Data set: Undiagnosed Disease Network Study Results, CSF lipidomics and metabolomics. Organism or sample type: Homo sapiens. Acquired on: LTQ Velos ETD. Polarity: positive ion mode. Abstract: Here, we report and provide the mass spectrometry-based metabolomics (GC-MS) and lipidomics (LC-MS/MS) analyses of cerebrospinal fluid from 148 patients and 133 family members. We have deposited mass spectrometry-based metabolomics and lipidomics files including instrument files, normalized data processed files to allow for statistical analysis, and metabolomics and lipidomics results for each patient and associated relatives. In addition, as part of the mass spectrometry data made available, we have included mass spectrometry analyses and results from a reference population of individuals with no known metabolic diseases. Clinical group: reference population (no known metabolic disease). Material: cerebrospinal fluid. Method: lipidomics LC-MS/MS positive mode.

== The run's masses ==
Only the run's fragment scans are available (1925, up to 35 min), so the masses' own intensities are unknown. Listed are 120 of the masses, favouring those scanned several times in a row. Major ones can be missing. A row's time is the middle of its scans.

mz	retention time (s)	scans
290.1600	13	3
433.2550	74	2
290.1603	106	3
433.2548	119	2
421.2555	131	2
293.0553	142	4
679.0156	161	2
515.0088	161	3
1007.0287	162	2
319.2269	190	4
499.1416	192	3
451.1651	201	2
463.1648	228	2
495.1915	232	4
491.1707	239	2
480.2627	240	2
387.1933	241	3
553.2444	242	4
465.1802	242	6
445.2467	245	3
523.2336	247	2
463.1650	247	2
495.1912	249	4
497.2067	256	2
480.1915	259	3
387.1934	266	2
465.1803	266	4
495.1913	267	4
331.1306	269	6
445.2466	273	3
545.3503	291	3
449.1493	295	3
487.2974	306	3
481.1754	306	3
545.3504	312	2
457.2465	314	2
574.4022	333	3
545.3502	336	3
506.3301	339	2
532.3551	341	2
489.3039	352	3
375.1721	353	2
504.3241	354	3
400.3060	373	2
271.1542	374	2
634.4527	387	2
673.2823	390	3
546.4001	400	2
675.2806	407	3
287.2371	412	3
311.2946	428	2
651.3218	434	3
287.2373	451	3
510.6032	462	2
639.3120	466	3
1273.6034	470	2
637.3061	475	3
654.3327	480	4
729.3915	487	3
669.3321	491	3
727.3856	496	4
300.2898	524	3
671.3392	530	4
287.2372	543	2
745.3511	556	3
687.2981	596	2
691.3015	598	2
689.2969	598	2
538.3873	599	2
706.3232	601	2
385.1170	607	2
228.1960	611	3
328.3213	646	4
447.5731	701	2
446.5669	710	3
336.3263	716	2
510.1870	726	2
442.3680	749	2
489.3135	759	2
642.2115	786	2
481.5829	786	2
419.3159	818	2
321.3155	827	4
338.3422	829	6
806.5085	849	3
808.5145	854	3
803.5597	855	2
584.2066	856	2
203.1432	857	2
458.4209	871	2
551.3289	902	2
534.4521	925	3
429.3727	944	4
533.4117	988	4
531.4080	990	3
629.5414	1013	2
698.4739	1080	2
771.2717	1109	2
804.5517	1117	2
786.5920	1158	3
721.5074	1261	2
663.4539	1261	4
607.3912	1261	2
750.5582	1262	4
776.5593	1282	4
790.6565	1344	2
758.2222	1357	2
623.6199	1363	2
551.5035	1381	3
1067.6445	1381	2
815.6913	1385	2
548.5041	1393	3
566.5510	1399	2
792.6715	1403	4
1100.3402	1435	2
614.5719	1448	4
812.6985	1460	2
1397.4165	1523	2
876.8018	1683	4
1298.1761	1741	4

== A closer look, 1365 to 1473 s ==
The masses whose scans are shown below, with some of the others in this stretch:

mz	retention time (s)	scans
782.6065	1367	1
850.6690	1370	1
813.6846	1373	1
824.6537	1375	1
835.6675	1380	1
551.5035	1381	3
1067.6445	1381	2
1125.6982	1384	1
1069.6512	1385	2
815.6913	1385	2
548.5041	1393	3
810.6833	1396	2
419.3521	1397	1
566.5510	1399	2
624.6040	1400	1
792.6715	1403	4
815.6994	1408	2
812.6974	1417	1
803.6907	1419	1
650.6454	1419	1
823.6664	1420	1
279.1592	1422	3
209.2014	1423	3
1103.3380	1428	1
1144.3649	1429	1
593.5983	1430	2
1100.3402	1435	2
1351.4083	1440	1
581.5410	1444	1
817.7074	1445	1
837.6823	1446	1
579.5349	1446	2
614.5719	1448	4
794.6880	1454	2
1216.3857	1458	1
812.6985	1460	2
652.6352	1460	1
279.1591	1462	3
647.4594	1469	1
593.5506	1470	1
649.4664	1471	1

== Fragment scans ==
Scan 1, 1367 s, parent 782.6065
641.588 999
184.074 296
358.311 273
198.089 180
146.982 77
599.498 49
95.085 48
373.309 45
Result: Composition C45H85NO7P+; not identified further.
Peaks:
95.085 C7H11+
184.074 C5H15NO4P+
198.089 C6H17NO4P+
358.311 C24H40NO+
641.588 C43H77O3+

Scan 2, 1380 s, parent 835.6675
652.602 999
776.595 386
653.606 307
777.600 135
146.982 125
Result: Likely formula C47H93N2O6P ([M+Na]+, ion C47H93N2NaO6P+). Class: Sphingolipids.
Peaks:
146.982 C2H5NaO4P+
776.595 C44H84NNaO6P+

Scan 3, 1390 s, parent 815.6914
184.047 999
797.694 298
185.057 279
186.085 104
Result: Best ion formula, uncertain: C47H94N2O6P+. The selected precursor is its M+2 isotope peak.

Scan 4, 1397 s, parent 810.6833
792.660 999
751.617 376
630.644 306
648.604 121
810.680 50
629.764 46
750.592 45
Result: Best ion formula, uncertain: C48H92NO8+. A better scan would help confirm this. Much of the strong signal is not assigned to this ion.

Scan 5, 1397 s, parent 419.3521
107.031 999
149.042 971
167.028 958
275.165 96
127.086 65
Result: Best ion formula, uncertain: C27H47O3+. A better scan would help confirm this. Much of the strong signal is not assigned to this ion.

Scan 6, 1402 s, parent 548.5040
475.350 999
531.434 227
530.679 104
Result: Composition C35H66NO3+; not identified further. A better scan would help confirm this. Much of the strong signal is not assigned to this ion.

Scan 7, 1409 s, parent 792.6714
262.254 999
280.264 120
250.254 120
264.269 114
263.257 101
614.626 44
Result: A weak lead: HexCer 42:2;O2, C48H91NO8, [M+H-H2O]+.
Peaks:
250.254 C17H32N+
262.254 C18H32N+
264.269 C18H34N+
280.264 C18H34NO+
614.626 C42H80NO+

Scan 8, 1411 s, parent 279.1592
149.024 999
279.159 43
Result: Likely formula C16H22O4 ([M+H]+, ion C16H23O4+). Class: Benzene and substituted derivatives.
Peaks:
149.024 C8H5O3+
279.159 precursor
Chance of each structure for C16H22O4 [M+H]+:
30% Dibutyl phthalate, CCCCOC(=O)c1ccccc1C(=O)OCCCC
7% Diisobutyl phthalate, CC(C)COC(=O)c1ccccc1C(=O)OCC(C)C
6% Octyl hydrogen phthalate, CCCCCCCCOC(=O)c1ccccc1C(=O)O
57% other

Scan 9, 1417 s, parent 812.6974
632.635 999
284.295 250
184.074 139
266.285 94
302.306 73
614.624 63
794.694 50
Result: A weak lead: HexCer 42:1;O2, C48H93NO8, [M+H]+.
Peaks:
266.285 C18H36N+
284.295 C18H38NO+
302.306 C18H40NO2+
614.624 C42H80NO+
632.635 C42H82NO2+

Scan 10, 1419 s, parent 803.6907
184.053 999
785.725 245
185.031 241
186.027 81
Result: Best ion formula, uncertain: C46H94N2O6P+. The selected precursor is its M+2 isotope peak.

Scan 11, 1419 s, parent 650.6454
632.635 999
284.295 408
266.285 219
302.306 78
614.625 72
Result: A weak lead: Cer 42:1;O2, C42H83NO3, [M+H]+.
Peaks:
266.285 C18H36N+
284.295 C18H38NO+
302.306 C18H40NO2+
614.625 C42H80NO+
632.635 C42H82NO2+

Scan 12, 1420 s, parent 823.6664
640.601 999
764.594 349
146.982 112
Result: Likely formula C46H93N2O6P ([M+Na]+, ion C46H93N2NaO6P+).
Peaks:
146.982 C2H5NaO4P+
640.601 C41H79NNaO2+
764.594 C43H84NNaO6P+

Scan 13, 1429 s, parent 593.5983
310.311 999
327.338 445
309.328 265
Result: [M+H]+ of C38H76N2O2; probably CCCCCCCCCCCCCCCCCC(=O)NCCNC(=O)CCCCCCCCCCCCCCCCC or a near isomer.
Peaks:
309.328 C20H41N2+
310.311 C20H40NO+
327.338 C20H43N2O+

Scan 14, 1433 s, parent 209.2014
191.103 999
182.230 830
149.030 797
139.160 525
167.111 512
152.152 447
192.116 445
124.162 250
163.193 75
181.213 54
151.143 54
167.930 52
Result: Composition C13H25N2+; not identified further. A better scan would help confirm this.

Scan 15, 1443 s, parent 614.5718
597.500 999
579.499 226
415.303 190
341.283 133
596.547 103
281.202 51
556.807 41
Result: Best ion formula, uncertain: C37H76NO5+. A better scan would help confirm this.

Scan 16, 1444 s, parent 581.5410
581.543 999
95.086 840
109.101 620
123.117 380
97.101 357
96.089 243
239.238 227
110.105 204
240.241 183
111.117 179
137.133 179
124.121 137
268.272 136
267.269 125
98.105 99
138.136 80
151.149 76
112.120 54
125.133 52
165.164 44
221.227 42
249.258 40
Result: Tentative formulas, best first: C39H69N2O+, score 0.13. Fragments with one fitting formula: 165.164 C12H21+, 151.149 C11H19+, 137.133 C10H17+, 125.133 C9H17+, 123.117 C9H15+, 111.117 C8H15+, 109.101 C8H13+, 97.101 C7H13+, 95.086 C7H11+.

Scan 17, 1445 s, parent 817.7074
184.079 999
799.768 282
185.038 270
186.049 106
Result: Composition C47H96N2O6P+; not identified further. The selected precursor is its M+2 isotope peak.

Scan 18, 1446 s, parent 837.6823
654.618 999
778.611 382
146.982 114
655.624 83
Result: Probably SM 42:1;O2, C47H95N2O6P, as [M+Na]+.
Peaks:
146.982 C2H5NaO4P+
778.611 C44H86NNaO6P+

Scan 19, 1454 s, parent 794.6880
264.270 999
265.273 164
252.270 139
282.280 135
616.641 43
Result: Likely formula C48H93NO8 ([M+H-H2O]+, ion C48H92NO7+).
Peaks:
252.270 C17H34N+
264.270 C18H34N+
282.280 C18H36NO+
616.641 C42H82NO+

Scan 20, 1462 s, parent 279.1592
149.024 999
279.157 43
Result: Tentatively Dibutyl phthalate, CCCCOC(=O)c1ccccc1C(=O)OCCCC or a related isomer (C16H22O4, [M+H]+).
Peaks:
149.024 C8H5O3+
279.157 precursor
Chance of each structure for C16H22O4 [M+H]+:
36% Dibutyl phthalate, CCCCOC(=O)c1ccccc1C(=O)OCCCC
8% Octyl hydrogen phthalate, CCCCCCCCOC(=O)c1ccccc1C(=O)O
7% Diisobutyl phthalate, CC(C)COC(=O)c1ccccc1C(=O)OCC(C)C
49% other

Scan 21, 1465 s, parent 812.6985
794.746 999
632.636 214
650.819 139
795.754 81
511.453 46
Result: Best ion formula, uncertain: C48H94NO8+. Much of the strong signal is not assigned to this ion.

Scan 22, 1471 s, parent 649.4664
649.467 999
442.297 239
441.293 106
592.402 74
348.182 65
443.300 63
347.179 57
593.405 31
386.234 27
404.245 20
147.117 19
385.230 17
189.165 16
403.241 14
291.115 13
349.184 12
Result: Best ion formula, uncertain: C42H64O3P+. The selected precursor is its M+2 isotope peak.

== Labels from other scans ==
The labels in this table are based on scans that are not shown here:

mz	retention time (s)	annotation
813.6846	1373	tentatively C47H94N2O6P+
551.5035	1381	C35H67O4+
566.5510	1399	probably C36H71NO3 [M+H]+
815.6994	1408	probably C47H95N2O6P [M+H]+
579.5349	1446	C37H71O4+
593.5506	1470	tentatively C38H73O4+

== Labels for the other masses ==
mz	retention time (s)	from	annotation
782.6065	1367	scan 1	C45H85NO7P+
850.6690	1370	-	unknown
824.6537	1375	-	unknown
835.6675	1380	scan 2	probably C47H93N2O6P [M+Na]+
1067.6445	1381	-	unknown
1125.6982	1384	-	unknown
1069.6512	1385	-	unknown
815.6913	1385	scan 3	perhaps an isotope peak of C47H94N2O6P+
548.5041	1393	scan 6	probably C35H66NO3+ (the spectrum may be mixed)
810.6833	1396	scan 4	tentatively C48H92NO8+ (the spectrum may be mixed)
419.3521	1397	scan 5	tentatively C27H47O3+ (the spectrum may be mixed)
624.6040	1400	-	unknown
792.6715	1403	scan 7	tentatively HexCer 42:2;O2, C48H91NO8 [M+H-H2O]+
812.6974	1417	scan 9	tentatively HexCer 42:1;O2, C48H93NO8 [M+H]+
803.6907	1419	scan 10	perhaps an isotope peak of C46H94N2O6P+
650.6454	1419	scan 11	tentatively Cer 42:1;O2, C42H83NO3 [M+H]+
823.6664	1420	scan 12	probably C46H93N2O6P [M+Na]+
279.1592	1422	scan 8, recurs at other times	probably C16H22O4 [M+H]+ (perhaps background, or a peak's tail)
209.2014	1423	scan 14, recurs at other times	probably C13H25N2+ (perhaps background, or a peak's tail)
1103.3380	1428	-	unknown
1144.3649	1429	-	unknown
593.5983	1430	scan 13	likely CCCCCCCCCCCCCCCCCC(=O)NCCNC(=O)CCCCCCCCCCCCCCCCC or an isomer, C38H76N2O2 [M+H]+, usually a lab contaminant
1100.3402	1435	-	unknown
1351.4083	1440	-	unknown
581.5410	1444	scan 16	unknown
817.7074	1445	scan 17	perhaps an isotope peak of C47H96N2O6P+
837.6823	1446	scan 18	likely SM 42:1;O2, C47H95N2O6P [M+Na]+
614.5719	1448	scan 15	tentatively C37H76NO5+
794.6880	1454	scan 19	probably C48H93NO8 [M+H-H2O]+
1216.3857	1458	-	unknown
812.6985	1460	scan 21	tentatively C48H94NO8+ (the spectrum may be mixed)
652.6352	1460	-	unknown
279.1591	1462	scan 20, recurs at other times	tentatively Dibutyl phthalate or an isomer, C16H22O4 [M+H]+, usually a lab contaminant (perhaps background, or a peak's tail)
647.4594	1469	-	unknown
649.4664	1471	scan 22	perhaps an isotope peak of C42H64O3P+